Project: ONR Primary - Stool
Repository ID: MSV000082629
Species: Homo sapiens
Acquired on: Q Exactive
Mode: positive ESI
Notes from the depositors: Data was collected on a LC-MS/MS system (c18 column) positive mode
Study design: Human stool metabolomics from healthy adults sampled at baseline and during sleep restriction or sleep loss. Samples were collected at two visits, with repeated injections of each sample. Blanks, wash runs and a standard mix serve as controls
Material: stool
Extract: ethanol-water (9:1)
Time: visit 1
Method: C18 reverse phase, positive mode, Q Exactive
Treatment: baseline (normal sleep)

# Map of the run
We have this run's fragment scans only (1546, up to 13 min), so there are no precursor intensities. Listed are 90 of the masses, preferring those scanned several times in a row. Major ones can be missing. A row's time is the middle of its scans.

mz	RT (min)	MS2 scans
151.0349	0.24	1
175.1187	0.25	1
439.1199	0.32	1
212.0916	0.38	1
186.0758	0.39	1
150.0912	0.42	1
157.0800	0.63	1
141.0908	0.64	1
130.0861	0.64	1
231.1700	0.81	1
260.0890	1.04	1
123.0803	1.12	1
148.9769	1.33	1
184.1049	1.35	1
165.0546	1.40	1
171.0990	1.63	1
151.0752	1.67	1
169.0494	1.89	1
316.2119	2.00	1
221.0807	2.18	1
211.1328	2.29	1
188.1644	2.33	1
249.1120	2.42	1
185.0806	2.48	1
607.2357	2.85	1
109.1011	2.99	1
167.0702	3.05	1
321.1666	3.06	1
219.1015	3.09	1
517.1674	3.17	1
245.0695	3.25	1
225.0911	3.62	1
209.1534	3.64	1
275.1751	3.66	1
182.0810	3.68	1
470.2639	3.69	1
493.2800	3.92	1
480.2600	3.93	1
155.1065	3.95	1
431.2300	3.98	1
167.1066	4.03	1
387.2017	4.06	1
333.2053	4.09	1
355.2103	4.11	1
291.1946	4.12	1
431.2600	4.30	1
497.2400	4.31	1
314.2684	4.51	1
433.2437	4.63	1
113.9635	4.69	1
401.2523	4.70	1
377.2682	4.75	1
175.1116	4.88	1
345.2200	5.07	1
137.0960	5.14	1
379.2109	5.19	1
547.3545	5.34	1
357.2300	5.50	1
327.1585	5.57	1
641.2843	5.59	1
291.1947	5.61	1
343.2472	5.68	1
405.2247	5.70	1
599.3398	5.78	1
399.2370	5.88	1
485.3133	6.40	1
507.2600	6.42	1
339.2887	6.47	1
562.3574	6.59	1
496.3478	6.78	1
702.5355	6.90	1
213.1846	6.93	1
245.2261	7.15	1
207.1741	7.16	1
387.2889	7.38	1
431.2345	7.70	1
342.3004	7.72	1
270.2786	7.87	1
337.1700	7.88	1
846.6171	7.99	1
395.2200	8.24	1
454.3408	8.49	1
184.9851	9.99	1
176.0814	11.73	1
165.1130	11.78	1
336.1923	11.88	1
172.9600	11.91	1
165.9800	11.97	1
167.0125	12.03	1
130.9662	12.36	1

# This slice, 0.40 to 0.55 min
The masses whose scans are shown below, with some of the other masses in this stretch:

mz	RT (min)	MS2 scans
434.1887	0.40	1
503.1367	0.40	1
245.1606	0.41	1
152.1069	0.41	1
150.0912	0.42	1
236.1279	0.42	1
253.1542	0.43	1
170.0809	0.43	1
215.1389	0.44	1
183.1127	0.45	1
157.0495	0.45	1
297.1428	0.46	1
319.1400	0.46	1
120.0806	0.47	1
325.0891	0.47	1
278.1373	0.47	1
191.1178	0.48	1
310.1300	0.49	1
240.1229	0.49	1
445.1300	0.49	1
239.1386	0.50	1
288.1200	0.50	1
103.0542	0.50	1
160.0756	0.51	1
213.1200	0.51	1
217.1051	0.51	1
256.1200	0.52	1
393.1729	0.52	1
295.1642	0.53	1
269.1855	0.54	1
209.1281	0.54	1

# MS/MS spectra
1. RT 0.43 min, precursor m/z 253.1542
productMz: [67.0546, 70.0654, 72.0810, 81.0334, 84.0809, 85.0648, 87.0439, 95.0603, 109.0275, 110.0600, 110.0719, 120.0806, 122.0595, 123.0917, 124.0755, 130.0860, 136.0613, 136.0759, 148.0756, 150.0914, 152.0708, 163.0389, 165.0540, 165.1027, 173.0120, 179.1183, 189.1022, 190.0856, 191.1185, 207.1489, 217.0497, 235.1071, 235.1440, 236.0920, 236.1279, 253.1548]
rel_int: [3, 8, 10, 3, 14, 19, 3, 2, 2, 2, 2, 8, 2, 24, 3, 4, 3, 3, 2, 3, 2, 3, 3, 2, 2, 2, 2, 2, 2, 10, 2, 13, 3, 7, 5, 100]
The ion is C13H21N2O3+.
Possible structures for C13H20N2O3 [M+H]+ (probability):
NCCCCNC(Cc1ccc(O)cc1)C(=O)O: 0.26
something else: 0.74
Fragment ions:
67.0546: C5H7+
70.0654: C4H8N+
72.0810: C4H10N+
81.0334: C5H5O+
84.0809: C5H10N+
85.0648: C5H9O+
87.0439: C4H7O2+
95.0603: C5H7N2+
109.0275: C6H5O2+
110.0600: C6H8NO+
120.0806: C8H10N+
122.0595: C7H8NO+
123.0917: C7H11N2+
124.0755: C7H10NO+
130.0860: C6H12NO2+
136.0759: C8H10NO+
148.0756: C9H10NO+
150.0914: C9H12NO+
152.0708: C8H10NO2+
165.0540: C9H9O3+ (C4H12N2 lost)
165.1027: C9H13N2O+ (C4H8O2 lost)
179.1183: C10H15N2O+ (C3H6O2 lost)
189.1022: C11H13N2O+
190.0856: C11H12NO2+
191.1185: C11H15N2O+ (C2H6O2 lost)
207.1489: C12H19N2O+ (CH2O2 lost)
235.1440: C13H19N2O2+ (H2O lost)
236.1279: C13H18NO3+ (NH3 lost)
253.1548: C13H21N2O3+ (precursor)

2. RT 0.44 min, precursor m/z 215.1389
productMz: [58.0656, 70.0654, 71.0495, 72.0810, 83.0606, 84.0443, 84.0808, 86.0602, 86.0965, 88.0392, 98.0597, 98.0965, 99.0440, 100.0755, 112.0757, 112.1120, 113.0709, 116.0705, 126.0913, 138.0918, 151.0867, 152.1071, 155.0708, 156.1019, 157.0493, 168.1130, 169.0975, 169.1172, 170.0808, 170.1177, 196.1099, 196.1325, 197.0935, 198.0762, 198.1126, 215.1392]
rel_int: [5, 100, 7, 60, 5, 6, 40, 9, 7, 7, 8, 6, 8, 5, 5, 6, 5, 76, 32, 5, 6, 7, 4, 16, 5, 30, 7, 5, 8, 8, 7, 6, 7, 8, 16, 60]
Likely formula C10H18N2O3 ([M+H]+, ion C10H19N2O3+). Class: Carboxylic acids and derivatives.
Fragment ions:
58.0656: C3H8N+
70.0654: C4H8N+
71.0495: C4H7O+
72.0810: C4H10N+
83.0606: C4H7N2+
84.0443: C4H6NO+
84.0808: C5H10N+
86.0602: C4H8NO+
86.0965: C5H12N+
88.0392: C3H6NO2+
98.0597: C5H8NO+
98.0965: C6H12N+
99.0440: C5H7O2+
100.0755: C5H10NO+
112.0757: C6H10NO+
112.1120: C7H14N+
113.0709: C5H9N2O+
116.0705: C5H10NO2+ (C5H9NO lost)
126.0913: C7H12NO+ (C3H7NO2 lost)
138.0918: C8H12NO+ (C2H7NO2 lost)
151.0867: C8H11N2O+
152.1071: C9H14NO+ (CH5NO2 lost)
155.0708: C8H11O3+ (C2H8N2 lost)
156.1019: C8H14NO2+ (C2H5NO lost)
169.0975: C8H13N2O2+ (C2H6O lost)
170.0808: C8H12NO3+ (C2H7N lost)
170.1177: C9H16NO2+ (CH3NO lost)
198.1126: C10H16NO3+ (NH3 lost)
215.1392: C10H19N2O3+ (precursor)

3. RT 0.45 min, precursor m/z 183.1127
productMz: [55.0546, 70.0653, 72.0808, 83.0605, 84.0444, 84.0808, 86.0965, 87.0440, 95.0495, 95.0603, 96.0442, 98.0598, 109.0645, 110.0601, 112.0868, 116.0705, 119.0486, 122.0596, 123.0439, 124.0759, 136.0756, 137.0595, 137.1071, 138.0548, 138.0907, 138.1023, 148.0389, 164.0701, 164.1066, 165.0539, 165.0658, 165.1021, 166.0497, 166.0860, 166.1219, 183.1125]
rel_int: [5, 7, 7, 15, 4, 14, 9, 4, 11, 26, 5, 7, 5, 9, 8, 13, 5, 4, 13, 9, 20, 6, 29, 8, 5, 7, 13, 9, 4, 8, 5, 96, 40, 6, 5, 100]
Likely formula C9H14N2O2 ([M+H]+, ion C9H15N2O2+).
Fragment ions:
55.0546: C4H7+
70.0653: C4H8N+
72.0808: C4H10N+
83.0605: C4H7N2+
84.0444: C4H6NO+ (C5H9NO lost)
84.0808: C5H10N+ (C4H5NO2 lost)
86.0965: C5H12N+ (C4H3NO2 lost)
87.0440: C4H7O2+ (C5H8N2 lost)
95.0495: C6H7O+ (C3H8N2O lost)
95.0603: C5H7N2+ (C4H8O2 lost)
96.0442: C5H6NO+ (C4H9NO lost)
98.0598: C5H8NO+ (C4H7NO lost)
109.0645: C7H9O+ (C2H6N2O lost)
110.0601: C6H8NO+ (C3H7NO lost)
116.0705: C5H10NO2+ (C4H5N lost)
119.0486: C8H7O+
122.0596: C7H8NO+ (C2H7NO lost)
123.0439: C7H7O2+ (C2H8N2 lost)
124.0759: C7H10NO+ (C2H5NO lost)
136.0756: C8H10NO+ (CH5NO lost)
137.0595: C8H9O2+ (CH6N2 lost)
137.1071: C8H13N2+ (CH2O2 lost)
138.0548: C7H8NO2+ (C2H7N lost)
138.0907: C8H12NO+ (CH3NO lost)
165.1021: C9H13N2O+ (H2O lost)
166.0860: C9H12NO2+ (NH3 lost)
183.1125: C9H15N2O2+ (precursor)

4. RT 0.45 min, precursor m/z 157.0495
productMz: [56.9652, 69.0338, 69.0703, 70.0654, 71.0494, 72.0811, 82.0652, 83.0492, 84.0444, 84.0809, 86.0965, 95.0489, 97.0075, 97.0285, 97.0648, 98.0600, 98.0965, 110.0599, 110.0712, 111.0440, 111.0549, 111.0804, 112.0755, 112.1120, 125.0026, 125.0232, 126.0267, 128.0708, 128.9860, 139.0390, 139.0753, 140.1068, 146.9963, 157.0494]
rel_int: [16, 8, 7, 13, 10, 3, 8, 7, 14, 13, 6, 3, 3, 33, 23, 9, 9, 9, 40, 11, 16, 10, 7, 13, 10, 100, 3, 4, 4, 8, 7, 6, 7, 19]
Neutral losses: CH4O to 125.0232, CH2O2 to 111.0440, C2H4O2 to 97.0285, C3H2O3 to 71.0494. Fragments with one fitting formula: 139.0390 C7H7O3+, 125.0232 C6H5O3+, 111.0549 C5H7N2O+, 111.0440 C6H7O2+, 97.0648 C6H9O+, 97.0285 C5H5O2+, 84.0444 C4H6NO+, 83.0492 C5H7O+, 71.0494 C4H7O+, 69.0703 C5H9+, 69.0338 C4H5O+.

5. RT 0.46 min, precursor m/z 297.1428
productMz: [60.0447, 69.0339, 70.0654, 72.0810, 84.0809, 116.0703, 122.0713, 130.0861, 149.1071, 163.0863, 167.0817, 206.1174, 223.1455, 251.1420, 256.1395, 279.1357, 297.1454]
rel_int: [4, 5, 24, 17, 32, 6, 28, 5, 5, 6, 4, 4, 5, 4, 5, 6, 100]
Fragments with one fitting formula: 167.0817 C8H11N2O2+, 149.1071 C9H13N2+, 130.0861 C6H12NO2+, 122.0713 C6H8N3+, 116.0703 C5H10NO2+, 84.0809 C5H10N+, 72.0810 C4H10N+, 70.0654 C4H8N+, 69.0339 C4H5O+, 60.0447 C2H6NO+.

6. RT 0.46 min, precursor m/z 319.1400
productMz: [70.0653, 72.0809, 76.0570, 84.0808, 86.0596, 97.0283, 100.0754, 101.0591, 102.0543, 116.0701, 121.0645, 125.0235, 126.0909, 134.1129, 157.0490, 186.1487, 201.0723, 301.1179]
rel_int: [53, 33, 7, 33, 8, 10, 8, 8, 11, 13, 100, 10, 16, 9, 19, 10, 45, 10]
Fragments with one fitting formula: 125.0235 C6H5O3+, 121.0645 C8H9O+, 116.0701 C5H10NO2+, 102.0543 C4H8NO2+, 100.0754 C5H10NO+, 97.0283 C5H5O2+, 86.0596 C4H8NO+, 84.0808 C5H10N+, 72.0809 C4H10N+, 70.0653 C4H8N+.

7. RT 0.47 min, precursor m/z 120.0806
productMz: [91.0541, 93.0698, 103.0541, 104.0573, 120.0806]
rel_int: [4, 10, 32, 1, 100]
The ion is C8H10N+.
Fragment ions:
91.0541: C7H7+ (CH3N lost)
93.0698: C7H9+ (HCN lost)
103.0541: C8H7+ (NH3 lost)
120.0806: C8H10N+ (precursor)

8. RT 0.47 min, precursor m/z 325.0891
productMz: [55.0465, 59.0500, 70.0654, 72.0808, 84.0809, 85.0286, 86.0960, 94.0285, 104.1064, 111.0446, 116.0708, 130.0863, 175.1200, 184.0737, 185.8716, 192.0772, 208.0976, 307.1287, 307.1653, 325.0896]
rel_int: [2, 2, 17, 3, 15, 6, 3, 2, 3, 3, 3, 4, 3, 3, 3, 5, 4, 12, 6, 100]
Fragments with one fitting formula: 130.0863 C6H12NO2+, 116.0708 C5H10NO2+, 111.0446 C6H7O2+, 104.1064 C5H14NO+, 94.0285 C5H4NO+, 86.0960 C5H12N+, 85.0286 C4H5O2+, 84.0809 C5H10N+, 72.0808 C4H10N+, 70.0654 C4H8N+.

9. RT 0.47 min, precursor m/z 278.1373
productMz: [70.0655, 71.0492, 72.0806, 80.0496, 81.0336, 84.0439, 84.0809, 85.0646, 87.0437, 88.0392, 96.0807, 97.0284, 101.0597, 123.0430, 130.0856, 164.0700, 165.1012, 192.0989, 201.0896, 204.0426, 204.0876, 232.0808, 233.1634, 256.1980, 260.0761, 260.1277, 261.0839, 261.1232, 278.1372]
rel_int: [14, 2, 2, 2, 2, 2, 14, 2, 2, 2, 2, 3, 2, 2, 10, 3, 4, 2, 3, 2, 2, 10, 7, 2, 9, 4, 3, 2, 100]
Ion formula probably C15H20NO4+.
Fragment ions:
70.0655: C4H8N+
71.0492: C4H7O+
72.0806: C4H10N+
80.0496: C5H6N+
81.0336: C5H5O+
84.0439: C4H6NO+
84.0809: C5H10N+
85.0646: C5H9O+
87.0437: C4H7O2+
88.0392: C3H6NO2+
96.0807: C6H10N+
97.0284: C5H5O2+
101.0597: C5H9O2+
130.0856: C6H12NO2+
164.0700: C9H10NO2+
204.0426: C11H8O4+•
260.1277: C15H18NO3+ (H2O lost)
278.1372: C15H20NO4+ (precursor)

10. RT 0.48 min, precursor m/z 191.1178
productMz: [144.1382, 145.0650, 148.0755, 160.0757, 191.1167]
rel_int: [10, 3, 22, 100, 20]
The ion is C11H15N2O+. Class: Indoles and derivatives.
Fragment ions:
148.0755: C9H10NO+ (C2H5N lost)
160.0757: C10H10NO+ (CH5N lost)
191.1167: C11H15N2O+ (precursor)

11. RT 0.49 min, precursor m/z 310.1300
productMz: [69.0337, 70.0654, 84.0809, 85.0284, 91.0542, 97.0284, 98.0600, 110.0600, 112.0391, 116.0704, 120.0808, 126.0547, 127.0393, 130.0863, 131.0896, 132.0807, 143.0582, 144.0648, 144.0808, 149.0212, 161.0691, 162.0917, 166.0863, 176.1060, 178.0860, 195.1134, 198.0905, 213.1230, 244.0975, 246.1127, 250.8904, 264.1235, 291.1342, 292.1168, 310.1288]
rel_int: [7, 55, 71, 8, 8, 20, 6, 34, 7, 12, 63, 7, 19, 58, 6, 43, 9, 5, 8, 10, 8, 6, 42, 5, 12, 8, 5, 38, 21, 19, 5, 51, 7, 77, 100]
Fragments with one fitting formula: 144.0808 C10H10N+, 132.0807 C9H10N+, 130.0863 C6H12NO2+, 127.0393 C6H7O3+, 126.0547 C6H8NO2+, 120.0808 C8H10N+, 116.0704 C5H10NO2+, 112.0391 C5H6NO2+, 110.0600 C6H8NO+, 98.0600 C5H8NO+, 97.0284 C5H5O2+, 91.0542 C7H7+, 85.0284 C4H5O2+, 84.0809 C5H10N+, 70.0654 C4H8N+, 69.0337 C4H5O+.

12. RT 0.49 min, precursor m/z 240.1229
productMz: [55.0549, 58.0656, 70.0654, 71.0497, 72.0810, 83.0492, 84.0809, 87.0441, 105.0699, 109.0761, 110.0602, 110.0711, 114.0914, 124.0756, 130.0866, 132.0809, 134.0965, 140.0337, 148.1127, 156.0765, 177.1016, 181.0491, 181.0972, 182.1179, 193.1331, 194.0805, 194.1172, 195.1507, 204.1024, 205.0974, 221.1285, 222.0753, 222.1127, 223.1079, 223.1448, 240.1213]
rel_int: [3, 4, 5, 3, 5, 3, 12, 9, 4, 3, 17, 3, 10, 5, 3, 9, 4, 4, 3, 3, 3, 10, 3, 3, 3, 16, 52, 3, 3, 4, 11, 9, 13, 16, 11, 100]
Neutral losses: H2O to 222.1127, CH2O2 to 194.1172, C2H6O to 194.0805, C3H9N to 181.0491. Fragments with one fitting formula: 140.0337 C6H6NO3+, 134.0965 C9H12N+, 132.0809 C9H10N+, 130.0866 C6H12NO2+, 124.0756 C7H10NO+, 114.0914 C6H12NO+, 110.0711 C5H8N3+, 110.0602 C6H8NO+, 109.0761 C6H9N2+, 105.0699 C8H9+, 87.0441 C4H7O2+, 84.0809 C5H10N+, 83.0492 C5H7O+, 72.0810 C4H10N+, 71.0497 C4H7O+, 70.0654 C4H8N+, 58.0656 C3H8N+.

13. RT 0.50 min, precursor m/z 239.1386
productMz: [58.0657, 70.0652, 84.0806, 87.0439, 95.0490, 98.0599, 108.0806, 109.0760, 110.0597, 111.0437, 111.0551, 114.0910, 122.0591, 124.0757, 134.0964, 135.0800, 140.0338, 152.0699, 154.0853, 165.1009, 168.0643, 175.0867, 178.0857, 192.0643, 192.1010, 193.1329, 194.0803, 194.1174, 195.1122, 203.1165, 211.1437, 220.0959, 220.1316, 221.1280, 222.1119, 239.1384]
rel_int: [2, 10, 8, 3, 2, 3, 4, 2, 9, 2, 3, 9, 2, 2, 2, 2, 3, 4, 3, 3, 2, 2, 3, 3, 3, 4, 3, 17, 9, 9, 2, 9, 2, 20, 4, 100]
The ion is C12H19N2O3+.
Fragment ions:
58.0657: C3H8N+
70.0652: C4H8N+
84.0806: C5H10N+
87.0439: C4H7O2+
95.0490: C6H7O+
98.0599: C5H8NO+
108.0806: C7H10N+
109.0760: C6H9N2+
110.0597: C6H8NO+
111.0437: C6H7O2+
111.0551: C5H7N2O+
114.0910: C6H12NO+
122.0591: C7H8NO+
124.0757: C7H10NO+
134.0964: C9H12N+
135.0800: C9H11O+
140.0338: C6H6NO3+ (C6H13N lost)
152.0699: C8H10NO2+ (C4H9NO lost)
154.0853: C8H12NO2+ (C4H7NO lost)
175.0867: C10H11N2O+
178.0857: C10H12NO2+ (C2H7NO lost)
192.1010: C11H14NO2+ (CH5NO lost)
193.1329: C11H17N2O+ (CH2O2 lost)
194.0803: C10H12NO3+ (C2H7N lost)
194.1174: C11H16NO2+ (CH3NO lost)
195.1122: C10H15N2O2+ (C2H4O lost)
211.1437: C11H19N2O2+ (CO lost)
221.1280: C12H17N2O2+ (H2O lost)
222.1119: C12H16NO3+ (NH3 lost)
239.1384: C12H19N2O3+ (precursor)

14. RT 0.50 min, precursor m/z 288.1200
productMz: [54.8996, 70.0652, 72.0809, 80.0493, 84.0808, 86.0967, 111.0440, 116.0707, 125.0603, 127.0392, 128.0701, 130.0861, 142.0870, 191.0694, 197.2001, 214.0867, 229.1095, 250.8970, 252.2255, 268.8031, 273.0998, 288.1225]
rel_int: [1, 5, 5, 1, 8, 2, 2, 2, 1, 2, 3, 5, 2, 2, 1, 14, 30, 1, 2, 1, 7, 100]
Fragments with one fitting formula: 130.0861 C6H12NO2+, 127.0392 C6H7O3+, 116.0707 C5H10NO2+, 111.0440 C6H7O2+, 86.0967 C5H12N+, 84.0808 C5H10N+, 72.0809 C4H10N+, 70.0652 C4H8N+.

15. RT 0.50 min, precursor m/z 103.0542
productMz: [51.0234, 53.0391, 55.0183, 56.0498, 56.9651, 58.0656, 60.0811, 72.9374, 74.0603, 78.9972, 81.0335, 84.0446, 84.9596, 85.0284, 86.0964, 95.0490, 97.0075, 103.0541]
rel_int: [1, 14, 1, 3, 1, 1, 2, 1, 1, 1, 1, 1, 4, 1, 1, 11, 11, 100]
The ion is C8H7+. A better scan would help confirm this.

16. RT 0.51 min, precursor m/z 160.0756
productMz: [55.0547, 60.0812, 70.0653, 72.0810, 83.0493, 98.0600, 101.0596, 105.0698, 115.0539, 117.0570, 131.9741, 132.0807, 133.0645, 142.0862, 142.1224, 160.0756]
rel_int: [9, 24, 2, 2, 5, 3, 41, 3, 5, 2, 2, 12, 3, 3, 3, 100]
The ion is C10H10NO+. Possibly formed in the source.

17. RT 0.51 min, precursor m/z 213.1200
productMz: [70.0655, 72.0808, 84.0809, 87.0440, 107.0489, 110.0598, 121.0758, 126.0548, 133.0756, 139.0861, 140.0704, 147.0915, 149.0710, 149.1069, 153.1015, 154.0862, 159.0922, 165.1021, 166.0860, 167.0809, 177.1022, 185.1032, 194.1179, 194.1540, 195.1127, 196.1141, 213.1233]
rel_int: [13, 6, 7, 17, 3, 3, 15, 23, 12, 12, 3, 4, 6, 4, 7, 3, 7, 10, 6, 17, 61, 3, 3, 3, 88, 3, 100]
Fragments with one fitting formula: 87.0440 C4H7O2+, 84.0809 C5H10N+, 72.0808 C4H10N+, 70.0655 C4H8N+.

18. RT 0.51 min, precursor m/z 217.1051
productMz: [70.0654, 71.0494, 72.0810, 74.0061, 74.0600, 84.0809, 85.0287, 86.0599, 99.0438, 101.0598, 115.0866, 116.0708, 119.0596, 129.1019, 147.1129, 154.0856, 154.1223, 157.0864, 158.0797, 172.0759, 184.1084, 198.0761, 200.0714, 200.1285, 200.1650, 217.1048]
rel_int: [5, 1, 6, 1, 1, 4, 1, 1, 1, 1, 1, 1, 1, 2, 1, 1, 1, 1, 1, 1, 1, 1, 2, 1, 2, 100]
Fragments with one fitting formula: 154.1223 C9H16NO+, 147.1129 C6H15N2O2+, 115.0866 C5H11N2O+, 99.0438 C5H7O2+, 86.0599 C4H8NO+, 84.0809 C5H10N+, 74.0600 C3H8NO+, 72.0810 C4H10N+, 70.0654 C4H8N+.

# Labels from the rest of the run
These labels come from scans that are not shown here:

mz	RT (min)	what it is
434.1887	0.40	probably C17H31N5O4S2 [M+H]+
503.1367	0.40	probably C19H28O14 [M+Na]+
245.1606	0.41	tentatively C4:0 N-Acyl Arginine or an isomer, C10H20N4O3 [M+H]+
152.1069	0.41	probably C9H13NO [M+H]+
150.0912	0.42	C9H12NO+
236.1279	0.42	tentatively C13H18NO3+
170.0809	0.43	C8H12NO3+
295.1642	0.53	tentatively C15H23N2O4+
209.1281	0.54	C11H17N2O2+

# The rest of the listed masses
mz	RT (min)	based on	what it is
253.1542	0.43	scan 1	C13H21N2O3+
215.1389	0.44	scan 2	probably C10H18N2O3 [M+H]+
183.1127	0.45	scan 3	probably C9H14N2O2 [M+H]+
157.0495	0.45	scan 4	unlabelled
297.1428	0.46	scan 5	unlabelled
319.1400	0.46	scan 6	unlabelled
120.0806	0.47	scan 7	C8H10N+
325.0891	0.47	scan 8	unlabelled
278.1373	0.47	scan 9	tentatively C15H20NO4+
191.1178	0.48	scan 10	C11H15N2O+
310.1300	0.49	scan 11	unlabelled
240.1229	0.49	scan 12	unlabelled
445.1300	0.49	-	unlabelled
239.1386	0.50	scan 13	C12H19N2O3+
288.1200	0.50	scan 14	unlabelled
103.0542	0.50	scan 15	probably C8H7+
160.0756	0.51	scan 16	probably C10H10NO+
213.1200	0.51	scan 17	unlabelled
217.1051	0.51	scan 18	unlabelled
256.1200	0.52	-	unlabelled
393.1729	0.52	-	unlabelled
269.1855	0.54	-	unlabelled